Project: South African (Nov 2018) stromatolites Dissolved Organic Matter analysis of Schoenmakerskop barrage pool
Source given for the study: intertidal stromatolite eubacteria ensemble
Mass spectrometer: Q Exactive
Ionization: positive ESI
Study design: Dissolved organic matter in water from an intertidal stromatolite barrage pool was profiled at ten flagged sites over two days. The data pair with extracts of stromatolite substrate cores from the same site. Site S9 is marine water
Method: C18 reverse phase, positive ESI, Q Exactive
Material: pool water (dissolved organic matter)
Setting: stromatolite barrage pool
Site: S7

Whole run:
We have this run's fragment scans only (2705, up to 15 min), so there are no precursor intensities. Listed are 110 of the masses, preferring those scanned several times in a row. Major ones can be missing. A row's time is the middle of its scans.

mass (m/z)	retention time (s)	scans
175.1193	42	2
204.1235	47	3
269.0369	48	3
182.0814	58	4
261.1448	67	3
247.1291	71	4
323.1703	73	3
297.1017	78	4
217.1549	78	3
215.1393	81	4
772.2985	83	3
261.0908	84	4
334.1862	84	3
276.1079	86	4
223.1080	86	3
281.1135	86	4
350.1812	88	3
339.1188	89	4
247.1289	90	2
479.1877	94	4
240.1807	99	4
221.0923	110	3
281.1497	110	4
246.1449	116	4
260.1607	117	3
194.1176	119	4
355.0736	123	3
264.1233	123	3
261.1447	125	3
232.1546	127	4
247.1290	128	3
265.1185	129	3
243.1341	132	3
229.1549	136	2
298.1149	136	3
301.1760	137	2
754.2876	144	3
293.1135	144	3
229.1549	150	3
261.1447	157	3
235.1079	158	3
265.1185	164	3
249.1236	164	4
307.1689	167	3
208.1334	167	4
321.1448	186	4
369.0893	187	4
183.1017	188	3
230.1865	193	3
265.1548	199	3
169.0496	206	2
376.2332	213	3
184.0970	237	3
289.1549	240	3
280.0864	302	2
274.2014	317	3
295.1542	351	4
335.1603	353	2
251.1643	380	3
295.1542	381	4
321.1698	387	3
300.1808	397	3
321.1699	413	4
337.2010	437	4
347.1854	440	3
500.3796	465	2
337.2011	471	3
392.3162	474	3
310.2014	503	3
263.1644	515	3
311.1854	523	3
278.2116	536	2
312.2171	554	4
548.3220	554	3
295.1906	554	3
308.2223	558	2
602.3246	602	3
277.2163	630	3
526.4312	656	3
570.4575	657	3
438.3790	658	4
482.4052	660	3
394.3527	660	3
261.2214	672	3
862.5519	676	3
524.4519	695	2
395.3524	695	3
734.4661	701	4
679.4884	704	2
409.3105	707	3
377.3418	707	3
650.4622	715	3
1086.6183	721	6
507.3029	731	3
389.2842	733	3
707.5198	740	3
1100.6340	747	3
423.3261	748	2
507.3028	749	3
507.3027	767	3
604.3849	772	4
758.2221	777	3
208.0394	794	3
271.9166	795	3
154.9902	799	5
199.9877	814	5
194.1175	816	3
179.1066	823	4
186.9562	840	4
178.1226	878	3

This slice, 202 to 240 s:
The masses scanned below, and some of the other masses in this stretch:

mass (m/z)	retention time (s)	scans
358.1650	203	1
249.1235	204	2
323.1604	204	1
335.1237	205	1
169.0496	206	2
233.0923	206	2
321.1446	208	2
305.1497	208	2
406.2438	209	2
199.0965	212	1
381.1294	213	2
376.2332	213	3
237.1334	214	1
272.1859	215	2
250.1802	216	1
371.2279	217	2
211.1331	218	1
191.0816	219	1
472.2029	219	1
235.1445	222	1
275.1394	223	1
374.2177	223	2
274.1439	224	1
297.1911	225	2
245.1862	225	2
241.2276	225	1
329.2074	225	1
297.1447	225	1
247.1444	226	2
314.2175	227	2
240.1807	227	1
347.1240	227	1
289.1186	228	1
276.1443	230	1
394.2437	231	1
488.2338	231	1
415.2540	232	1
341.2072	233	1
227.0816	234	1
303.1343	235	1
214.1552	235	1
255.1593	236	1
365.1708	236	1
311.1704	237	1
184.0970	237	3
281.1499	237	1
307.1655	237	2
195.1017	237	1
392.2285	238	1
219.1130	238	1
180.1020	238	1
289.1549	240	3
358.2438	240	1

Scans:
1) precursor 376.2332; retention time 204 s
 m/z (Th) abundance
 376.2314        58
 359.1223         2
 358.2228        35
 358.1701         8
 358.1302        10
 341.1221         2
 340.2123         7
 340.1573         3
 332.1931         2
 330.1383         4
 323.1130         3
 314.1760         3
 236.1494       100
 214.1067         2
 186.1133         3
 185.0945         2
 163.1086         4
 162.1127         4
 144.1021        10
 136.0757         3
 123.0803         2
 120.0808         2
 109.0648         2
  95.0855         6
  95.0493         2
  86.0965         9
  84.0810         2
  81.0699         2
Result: A weak lead: LDGTS 8:1;O, C18H33NO7, [M+H]+.
Peak assignments: 86.0965 C5H12N+; 95.0855 C7H11+; 144.1021 C7H14NO2+; 162.1127 C7H16NO3+; 236.1494 C10H22NO5+; 340.2123 C18H30NO5+ loss of 2 H2O; 358.2228 C18H32NO6+ loss of H2O; 376.2314 precursor

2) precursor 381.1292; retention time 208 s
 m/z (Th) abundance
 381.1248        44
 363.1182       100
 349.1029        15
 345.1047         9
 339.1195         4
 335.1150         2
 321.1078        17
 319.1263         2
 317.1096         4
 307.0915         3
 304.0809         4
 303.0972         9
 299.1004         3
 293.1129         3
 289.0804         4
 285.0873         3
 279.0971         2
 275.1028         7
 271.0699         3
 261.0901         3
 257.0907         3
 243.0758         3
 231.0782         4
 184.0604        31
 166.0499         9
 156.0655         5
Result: C17H21N2O8+; most likely C17H20N2O8 as [M+H]+. No structure assigned.
Peak assignments: 156.0655 C7H10NO3+; 166.0499 C8H8NO3+; 184.0604 C8H10NO4+; 275.1028 C14H15N2O4+; 303.0972 C15H15N2O5+ loss of C2H6O3; 321.1078 C15H17N2O6+ loss of C2H4O2; 349.1029 C16H17N2O7+ loss of CH4O; 363.1182 C17H19N2O7+ loss of H2O; 381.1248 precursor

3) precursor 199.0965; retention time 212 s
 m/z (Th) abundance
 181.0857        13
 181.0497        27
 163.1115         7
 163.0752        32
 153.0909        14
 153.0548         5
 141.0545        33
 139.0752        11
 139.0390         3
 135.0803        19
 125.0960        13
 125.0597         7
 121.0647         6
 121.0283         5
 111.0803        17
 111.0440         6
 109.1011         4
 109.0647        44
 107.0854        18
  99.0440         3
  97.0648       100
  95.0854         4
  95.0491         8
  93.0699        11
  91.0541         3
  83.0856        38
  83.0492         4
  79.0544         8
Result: C10H15O4+; most likely C10H14O4 as [M+H]+. No structure assigned.
Peak assignments: 79.0544 C6H7+; 83.0492 C5H7O+; 83.0856 C6H11+; 93.0699 C7H9+; 95.0491 C6H7O+; 97.0648 C6H9O+; 107.0854 C8H11+ loss of C2H4O4; 109.0647 C7H9O+ loss of C3H6O3; 111.0440 C6H7O2+ loss of C4H8O2; 111.0803 C7H11O+ loss of C3H4O3; 121.0283 C7H5O2+; 121.0647 C8H9O+ loss of C2H6O3; 125.0597 C7H9O2+ loss of C3H6O2; 125.0960 C8H13O+ loss of C2H2O3; 135.0803 C9H11O+ loss of CH2O2 + H2O; 139.0752 C8H11O2+ loss of C2H4O2; 141.0545 C7H9O3+ loss of C3H6O; 153.0548 C8H9O3+ loss of C2H6O; 153.0909 C9H13O2+ loss of CH2O2; 163.0752 C10H11O2+ loss of 2 H2O; 181.0857 C10H13O3+ loss of H2O

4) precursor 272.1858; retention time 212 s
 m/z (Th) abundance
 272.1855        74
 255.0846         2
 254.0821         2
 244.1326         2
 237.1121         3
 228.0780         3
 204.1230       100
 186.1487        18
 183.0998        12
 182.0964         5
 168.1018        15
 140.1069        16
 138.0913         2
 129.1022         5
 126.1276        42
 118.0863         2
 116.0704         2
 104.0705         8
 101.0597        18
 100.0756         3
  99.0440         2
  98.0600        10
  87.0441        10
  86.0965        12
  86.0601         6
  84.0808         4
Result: Tentative composition C14H26NO4+.
Peak assignments: 86.0601 C4H8NO+; 86.0965 C5H12N+; 87.0441 C4H7O2+; 98.0600 C5H8NO+; 101.0597 C5H9O2+; 104.0705 C4H10NO2+; 126.1276 C8H16N+; 140.1069 C8H14NO+; 168.1018 C9H14NO2+; 186.1487 C10H20NO2+ loss of C4H6O2; 204.1230 C9H18NO4+ loss of C5H8; 272.1855 precursor

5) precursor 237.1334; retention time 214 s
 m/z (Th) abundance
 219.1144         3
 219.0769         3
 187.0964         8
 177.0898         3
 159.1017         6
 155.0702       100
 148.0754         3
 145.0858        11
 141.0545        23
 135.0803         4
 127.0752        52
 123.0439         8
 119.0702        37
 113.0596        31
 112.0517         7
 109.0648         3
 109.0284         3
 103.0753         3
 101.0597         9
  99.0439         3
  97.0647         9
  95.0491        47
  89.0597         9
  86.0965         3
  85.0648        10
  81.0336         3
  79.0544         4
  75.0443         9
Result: C10H21O6+; most likely C10H20O6 as [M+H]+. No structure assigned.
Peak assignments: 75.0443 C3H7O2+; 85.0648 C5H9O+; 89.0597 C4H9O2+; 95.0491 C6H7O+; 97.0647 C6H9O+; 101.0597 C5H9O2+; 113.0596 C6H9O2+; 119.0702 C5H11O3+; 123.0439 C7H7O2+; 127.0752 C7H11O2+; 135.0803 C9H11O+; 141.0545 C7H9O3+; 155.0702 C8H11O3+; 159.1017 C8H15O3+ loss of C2H6O3; 187.0964 C9H15O4+

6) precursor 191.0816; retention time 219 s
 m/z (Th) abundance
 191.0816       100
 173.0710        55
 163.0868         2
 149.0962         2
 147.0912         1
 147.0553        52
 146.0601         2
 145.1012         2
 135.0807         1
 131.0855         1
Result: C10H11N2O2+; most likely C10H10N2O2 as [M+H]+. No structure assigned.
Candidates for C10H10N2O2 [M+H]+, with the chance of each: 10% 3-(2-Hydroxyethyl)quinazolin-4(3H)-one, O=c1c2ccccc2ncn1CCO; 5% 2-[(1S)-1-hydroxyethyl]-1H-quinazolin-4-one, CC(O)c1nc(O)c2ccccc2n1; 85% something else
Peak assignments: 147.0553 C8H7N2O+ loss of C2H4O; 173.0710 C10H9N2O+ loss of H2O; 191.0816 precursor

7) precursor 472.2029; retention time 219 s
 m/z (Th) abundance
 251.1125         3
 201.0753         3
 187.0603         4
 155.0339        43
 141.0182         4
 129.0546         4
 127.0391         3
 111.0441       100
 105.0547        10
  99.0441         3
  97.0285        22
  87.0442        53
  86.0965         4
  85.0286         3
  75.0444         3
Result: C18H34NO13+; most likely C18H30O13 as [M+NH4]+. No structure assigned.
Peak assignments: 87.0442 C4H7O2+; 97.0285 C5H5O2+; 105.0547 C4H9O3+; 111.0441 C6H7O2+; 155.0339 C7H7O4+; 187.0603 C8H11O5+

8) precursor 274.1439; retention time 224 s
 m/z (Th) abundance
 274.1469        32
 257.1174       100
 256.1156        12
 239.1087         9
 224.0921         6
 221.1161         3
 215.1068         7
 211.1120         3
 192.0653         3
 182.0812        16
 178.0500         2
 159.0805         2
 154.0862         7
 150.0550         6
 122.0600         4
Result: The ion is C16H20NO3+.
Peak assignments: 150.0550 C8H8NO2+; 154.0862 C8H12NO2+; 182.0812 C9H12NO3+ loss of C7H8; 215.1068 C14H15O2+ loss of C2H5NO; 257.1174 C16H17O3+ loss of NH3; 274.1469 precursor

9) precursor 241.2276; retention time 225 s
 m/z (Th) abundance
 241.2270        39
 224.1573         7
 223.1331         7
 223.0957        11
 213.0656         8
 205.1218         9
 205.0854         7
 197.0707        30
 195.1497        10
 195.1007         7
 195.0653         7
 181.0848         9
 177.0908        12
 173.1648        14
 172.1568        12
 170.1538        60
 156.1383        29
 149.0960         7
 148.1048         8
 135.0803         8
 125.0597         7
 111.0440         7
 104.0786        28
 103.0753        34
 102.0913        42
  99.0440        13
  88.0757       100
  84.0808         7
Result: Precursor loses C5H8 to 173.1648. By mass alone: 173.1648 C9H21N2O+, 170.1538 C10H20NO+, 156.1383 C9H18NO+, 102.0913 C5H12NO+, 88.0757 C4H10NO+, 84.0808 C5H10N+. Formula candidates: C14H29N2O+, score 0.24.

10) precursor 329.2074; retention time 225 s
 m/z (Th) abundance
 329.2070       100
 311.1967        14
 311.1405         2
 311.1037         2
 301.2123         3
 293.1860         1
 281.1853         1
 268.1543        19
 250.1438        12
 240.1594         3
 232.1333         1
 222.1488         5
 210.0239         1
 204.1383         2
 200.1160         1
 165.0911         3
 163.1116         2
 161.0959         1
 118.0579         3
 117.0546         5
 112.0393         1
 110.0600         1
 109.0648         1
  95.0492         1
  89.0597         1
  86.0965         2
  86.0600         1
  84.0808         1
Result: Tentative composition C16H29N2O5+.
Peak assignments: 84.0808 C5H10N+; 86.0600 C4H8NO+; 86.0965 C5H12N+; 89.0597 C4H9O2+; 95.0492 C6H7O+; 109.0648 C7H9O+; 110.0600 C6H8NO+; 112.0393 C5H6NO2+; 117.0546 C5H9O3+; 161.0959 C11H13O+; 163.1116 C11H15O+; 165.0911 C10H13O2+; 204.1383 C13H18NO+; 222.1488 C13H20NO2+; 232.1333 C14H18NO2+; 240.1594 C13H22NO3+ loss of C3H7NO2; 250.1438 C14H20NO3+; 268.1543 C14H22NO4+ loss of C2H7NO; 281.1853 C15H25N2O3+ loss of CH4O2; 293.1860 C16H25N2O3+ loss of 2 H2O; 301.2123 C15H29N2O4+ loss of CO; 311.1967 C16H27N2O4+ loss of H2O; 329.2070 precursor

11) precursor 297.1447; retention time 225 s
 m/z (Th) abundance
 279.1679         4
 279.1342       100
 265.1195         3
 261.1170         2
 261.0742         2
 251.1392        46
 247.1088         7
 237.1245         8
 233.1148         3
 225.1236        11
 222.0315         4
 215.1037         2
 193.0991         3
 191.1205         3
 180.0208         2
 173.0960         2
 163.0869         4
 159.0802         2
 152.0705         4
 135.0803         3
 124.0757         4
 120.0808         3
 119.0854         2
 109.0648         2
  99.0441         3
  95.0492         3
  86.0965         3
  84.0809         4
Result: C14H21N2O5+; most likely C14H20N2O5 as [M+H]+. No structure assigned.
Peak assignments: 225.1236 C11H17N2O3+ loss of C3H4O2; 251.1392 C13H19N2O3+ loss of CH2O2; 279.1342 C14H19N2O4+ loss of H2O

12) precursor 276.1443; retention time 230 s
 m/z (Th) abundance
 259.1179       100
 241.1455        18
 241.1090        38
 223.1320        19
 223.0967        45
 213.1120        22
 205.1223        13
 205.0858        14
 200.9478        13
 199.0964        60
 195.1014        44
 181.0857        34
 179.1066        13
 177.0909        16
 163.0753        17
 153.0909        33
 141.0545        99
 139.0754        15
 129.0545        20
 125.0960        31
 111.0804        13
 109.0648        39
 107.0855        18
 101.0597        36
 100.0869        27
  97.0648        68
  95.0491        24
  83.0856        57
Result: C12H22NO6+; most likely C12H18O6 as [M+NH4]+. No structure assigned.
Peak assignments: 83.0856 C6H11+; 95.0491 C6H7O+; 97.0648 C6H9O+; 101.0597 C5H9O2+; 107.0855 C8H11+; 109.0648 C7H9O+; 111.0804 C7H11O+; 125.0960 C8H13O+; 129.0545 C6H9O3+; 139.0754 C8H11O2+; 141.0545 C7H9O3+; 153.0909 C9H13O2+; 163.0753 C10H11O2+; 177.0909 C11H13O2+; 179.1066 C11H15O2+; 181.0857 C10H13O3+; 195.1014 C11H15O3+; 199.0964 C10H15O4+ loss of C2H7NO2; 205.0858 C12H13O3+; 213.1120 C11H17O4+ loss of CH5NO2; 223.0967 C12H15O4+ loss of 2 H2O + NH3; 259.1179 C12H19O6+ loss of NH3

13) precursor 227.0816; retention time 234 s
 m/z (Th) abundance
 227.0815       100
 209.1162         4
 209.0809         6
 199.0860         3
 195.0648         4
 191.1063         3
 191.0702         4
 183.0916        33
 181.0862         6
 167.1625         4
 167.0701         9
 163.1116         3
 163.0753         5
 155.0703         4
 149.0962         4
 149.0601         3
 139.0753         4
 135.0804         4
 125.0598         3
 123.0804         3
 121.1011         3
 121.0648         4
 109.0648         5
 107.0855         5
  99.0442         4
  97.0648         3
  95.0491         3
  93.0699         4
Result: Tentative composition C13H11N2O2+. Possibly formed in the source.

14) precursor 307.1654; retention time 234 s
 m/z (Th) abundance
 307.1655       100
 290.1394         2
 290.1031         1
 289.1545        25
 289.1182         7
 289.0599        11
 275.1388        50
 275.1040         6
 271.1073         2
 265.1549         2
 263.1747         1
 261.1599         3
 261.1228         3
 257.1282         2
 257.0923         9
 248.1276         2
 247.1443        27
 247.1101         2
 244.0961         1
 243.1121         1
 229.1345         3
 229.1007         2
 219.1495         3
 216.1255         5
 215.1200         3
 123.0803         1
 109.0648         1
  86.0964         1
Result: C16H23N2O4+; most likely C16H22N2O4 as [M+H]+. No structure assigned.
Candidates for C16H22N2O4 [M+H]+, with the chance of each: 23% Diatretol, COC1(CC(C)C)NC(=O)C(O)(Cc2ccccc2)NC1=O; 77% something else
Peak assignments: 219.1495 C13H19N2O+ loss of C3H4O3; 229.1345 C14H17N2O+ loss of C2H6O3; 247.1443 C14H19N2O2+ loss of C2H4O2; 248.1276 C14H18NO3+ loss of C2H5NO; 261.1228 C14H17N2O3+ loss of C2H6O; 261.1599 C15H21N2O2+ loss of CH2O2; 275.1388 C15H19N2O3+ loss of CH4O; 289.1545 C16H21N2O3+ loss of H2O; 290.1394 C16H20NO4+ loss of NH3; 307.1655 precursor

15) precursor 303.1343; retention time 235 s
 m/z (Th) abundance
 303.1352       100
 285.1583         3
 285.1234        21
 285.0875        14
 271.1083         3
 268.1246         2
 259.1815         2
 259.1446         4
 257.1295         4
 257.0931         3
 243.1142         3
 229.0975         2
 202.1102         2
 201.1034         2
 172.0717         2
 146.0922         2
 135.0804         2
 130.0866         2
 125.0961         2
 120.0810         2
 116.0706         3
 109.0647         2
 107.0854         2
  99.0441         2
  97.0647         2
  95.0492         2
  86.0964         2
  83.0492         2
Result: The ion is C16H19N2O4+.
Peak assignments: 83.0492 C5H7O+; 86.0964 C5H12N+; 95.0492 C6H7O+; 97.0647 C6H9O+; 99.0441 C5H7O2+; 107.0854 C8H11+; 109.0647 C7H9O+; 116.0706 C5H10NO2+; 120.0810 C8H10N+; 125.0961 C8H13O+; 130.0866 C6H12NO2+; 135.0804 C9H11O+; 229.0975 C13H13N2O2+ loss of C3H6O2; 259.1446 C15H19N2O2+ loss of CO2; 271.1083 C15H15N2O3+ loss of CH4O; 285.1234 C16H17N2O3+ loss of H2O; 303.1352 precursor

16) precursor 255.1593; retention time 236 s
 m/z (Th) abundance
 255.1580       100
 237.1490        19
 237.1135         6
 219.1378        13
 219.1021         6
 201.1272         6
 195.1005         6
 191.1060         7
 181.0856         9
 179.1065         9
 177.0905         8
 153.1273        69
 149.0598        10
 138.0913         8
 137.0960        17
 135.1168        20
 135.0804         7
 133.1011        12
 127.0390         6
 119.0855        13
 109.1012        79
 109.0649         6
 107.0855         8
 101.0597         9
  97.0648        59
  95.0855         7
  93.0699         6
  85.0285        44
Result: The ion is C14H23O4+.
Peak assignments: 85.0285 C4H5O2+; 93.0699 C7H9+; 95.0855 C7H11+; 97.0648 C6H9O+; 101.0597 C5H9O2+; 107.0855 C8H11+; 109.0649 C7H9O+; 109.1012 C8H13+; 119.0855 C9H11+; 127.0390 C6H7O3+; 135.0804 C9H11O+; 135.1168 C10H15+; 137.0960 C9H13O+; 153.1273 C10H17O+; 177.0905 C11H13O2+; 179.1065 C11H15O2+ loss of C3H8O2; 181.0856 C10H13O3+ loss of C4H10O; 191.1060 C12H15O2+; 201.1272 C14H17O+ loss of 3 H2O; 219.1378 C14H19O2+ loss of 2 H2O; 237.1490 C14H21O3+ loss of H2O; 255.1580 precursor

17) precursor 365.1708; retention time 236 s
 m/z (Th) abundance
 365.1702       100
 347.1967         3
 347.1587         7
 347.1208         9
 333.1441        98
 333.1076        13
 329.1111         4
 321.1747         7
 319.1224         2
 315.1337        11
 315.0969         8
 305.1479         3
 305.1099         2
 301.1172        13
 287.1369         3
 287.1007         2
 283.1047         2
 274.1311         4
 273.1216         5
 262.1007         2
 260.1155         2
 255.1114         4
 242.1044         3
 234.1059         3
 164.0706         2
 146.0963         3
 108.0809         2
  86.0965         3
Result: The ion is C18H25N2O6+.
Peak assignments: 301.1172 C16H17N2O4+; 315.1337 C17H19N2O4+; 333.1441 C17H21N2O5+ loss of CH4O; 365.1702 precursor

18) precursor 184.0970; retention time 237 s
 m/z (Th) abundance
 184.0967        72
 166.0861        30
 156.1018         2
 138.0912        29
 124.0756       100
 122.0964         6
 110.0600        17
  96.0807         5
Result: C9H14NO3+; most likely C9H13NO3 as [M+H]+. No structure assigned.
Candidates for C9H13NO3 [M+H]+, with the chance of each: 7% CC1(C)OC(=O)C2C(=O)NCCC21; 4% O=C(O)CC12CCCN1C(=O)CC2 (in silico); 89% something else
Peak assignments: 96.0807 C6H10N+ loss of C3H4O3; 110.0600 C6H8NO+ loss of C3H6O2; 122.0964 C8H12N+ loss of CH2O3; 124.0756 C7H10NO+ loss of C2H4O2; 138.0912 C8H12NO+ loss of CH2O2; 166.0861 C9H12NO2+ loss of H2O; 184.0967 precursor

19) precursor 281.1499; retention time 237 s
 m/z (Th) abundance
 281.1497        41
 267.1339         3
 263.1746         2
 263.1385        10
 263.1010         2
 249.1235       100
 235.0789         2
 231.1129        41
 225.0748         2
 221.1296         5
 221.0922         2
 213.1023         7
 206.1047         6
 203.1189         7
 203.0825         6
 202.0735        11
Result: Tentative composition C14H21N2O4+.
Peak assignments: 202.0735 C11H10N2O2+•; 213.1023 C13H13N2O+; 231.1129 C13H15N2O2+; 249.1235 C13H17N2O3+ loss of CH4O; 263.1385 C14H19N2O3+ loss of H2O; 281.1497 precursor

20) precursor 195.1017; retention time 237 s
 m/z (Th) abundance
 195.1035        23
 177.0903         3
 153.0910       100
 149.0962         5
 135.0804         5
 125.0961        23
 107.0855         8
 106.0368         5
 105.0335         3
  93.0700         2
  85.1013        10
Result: The ion is C11H15O3+.
Peak assignments: 107.0855 C8H11+ loss of C3H4O3; 125.0961 C8H13O+ loss of C3H2O2; 135.0804 C9H11O+ loss of C2H4O2; 149.0962 C10H13O+ loss of CH2O2; 153.0910 C9H13O2+ loss of C2H2O; 195.1035 precursor

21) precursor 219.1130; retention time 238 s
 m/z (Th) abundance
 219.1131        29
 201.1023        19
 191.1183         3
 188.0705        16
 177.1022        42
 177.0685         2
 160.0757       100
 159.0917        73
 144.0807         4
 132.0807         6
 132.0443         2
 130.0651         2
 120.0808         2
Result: C12H15N2O2+; most likely C12H14N2O2 as [M+H]+. No structure assigned.
Candidates for C12H14N2O2 [M+H]+, with the chance of each: 11% N-Acetylserotonin, CC(=O)NCCc1c[nH]c2ccc(O)cc12; 3% 3a-acetoxyl-1,2,3,3a,8,8a-hexahydropyrrolo-[2,3-b]indol, CC(=O)OC12CCNC1Nc1ccccc12; 86% something else
Peak assignments: 132.0807 C9H10N+ loss of C3H5NO2; 159.0917 C10H11N2+ loss of C2H4O2; 160.0757 C10H10NO+ loss of C2H5NO; 177.1022 C10H13N2O+ loss of C2H2O; 188.0705 C11H10NO2+ loss of CH5N; 201.1023 C12H13N2O+ loss of H2O; 219.1131 precursor

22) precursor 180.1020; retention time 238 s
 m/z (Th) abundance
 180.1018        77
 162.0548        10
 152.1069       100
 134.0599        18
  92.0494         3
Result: fusaric acid, CCCCc1ccc(C(=O)O)nc1; C10H13NO2, [M+H]+. No standard was run.
Candidates for C10H13NO2 [M+H]+, with the chance of each: 95% fusaric acid, CCCCc1ccc(C(=O)O)nc1; 5% something else
Peak assignments: 134.0599 C8H8NO+ loss of C2H6O; 152.1069 C9H14NO+ loss of CO; 180.1018 precursor

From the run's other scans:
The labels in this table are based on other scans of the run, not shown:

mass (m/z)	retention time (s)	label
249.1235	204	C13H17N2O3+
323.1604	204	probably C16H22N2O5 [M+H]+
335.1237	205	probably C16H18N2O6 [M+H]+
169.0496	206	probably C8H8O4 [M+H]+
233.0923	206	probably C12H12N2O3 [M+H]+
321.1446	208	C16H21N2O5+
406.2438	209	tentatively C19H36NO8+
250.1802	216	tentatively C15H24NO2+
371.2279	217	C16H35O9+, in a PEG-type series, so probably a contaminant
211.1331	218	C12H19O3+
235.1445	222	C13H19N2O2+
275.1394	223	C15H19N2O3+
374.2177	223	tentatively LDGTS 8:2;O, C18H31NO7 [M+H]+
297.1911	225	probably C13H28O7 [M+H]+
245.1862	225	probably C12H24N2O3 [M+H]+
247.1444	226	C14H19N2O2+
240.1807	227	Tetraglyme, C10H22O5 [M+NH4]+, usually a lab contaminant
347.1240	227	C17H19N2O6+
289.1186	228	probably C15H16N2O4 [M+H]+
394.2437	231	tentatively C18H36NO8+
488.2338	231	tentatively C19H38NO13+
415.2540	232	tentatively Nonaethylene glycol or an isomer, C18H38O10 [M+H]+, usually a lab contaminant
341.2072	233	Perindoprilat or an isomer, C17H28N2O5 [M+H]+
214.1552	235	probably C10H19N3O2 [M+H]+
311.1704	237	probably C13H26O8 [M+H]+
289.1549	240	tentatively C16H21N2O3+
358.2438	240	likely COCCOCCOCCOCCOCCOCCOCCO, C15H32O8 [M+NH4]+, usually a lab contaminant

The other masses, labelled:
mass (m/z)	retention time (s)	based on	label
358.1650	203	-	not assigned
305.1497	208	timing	probably [M+H-H2O]+ of the molecule that gives 323.1604 (C16H22N2O5)
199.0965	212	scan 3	probably C10H14O4 [M+H]+
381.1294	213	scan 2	probably C17H20N2O8 [M+H]+
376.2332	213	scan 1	tentatively LDGTS 8:1;O, C18H33NO7 [M+H]+
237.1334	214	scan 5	probably C10H20O6 [M+H]+
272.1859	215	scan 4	tentatively C14H26NO4+
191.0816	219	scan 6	probably C10H10N2O2 [M+H]+
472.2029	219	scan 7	probably C18H30O13 [M+NH4]+
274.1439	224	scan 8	C16H20NO3+
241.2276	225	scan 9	not assigned
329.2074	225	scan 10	tentatively C16H29N2O5+
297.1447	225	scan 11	probably C14H20N2O5 [M+H]+
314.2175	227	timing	probably [M+NH4]+ of the molecule that gives 297.1911 (C13H28O7)
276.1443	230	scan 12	probably C12H18O6 [M+NH4]+
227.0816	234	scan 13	tentatively C13H11N2O2+
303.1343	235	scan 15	C16H19N2O4+
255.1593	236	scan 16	C14H23O4+
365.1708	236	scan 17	C18H25N2O6+
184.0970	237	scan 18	probably C9H13NO3 [M+H]+
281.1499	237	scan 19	tentatively C14H21N2O4+
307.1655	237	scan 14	probably C16H22N2O4 [M+H]+
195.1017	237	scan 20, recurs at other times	C11H15O3+ (perhaps background, or a peak's tail)
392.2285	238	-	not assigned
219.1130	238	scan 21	probably C12H14N2O2 [M+H]+
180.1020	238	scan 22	fusaric acid, C10H13NO2 [M+H]+

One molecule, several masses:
- At 204 s, 2 masses probably come from one molecule, C16H22N2O5: 323.1604 [M+H]+ and 305.1497 [M+H-H2O]+.
- At 225 s, 2 masses probably come from one molecule, C13H28O7: 297.1911 [M+H]+ and 314.2175 [M+NH4]+.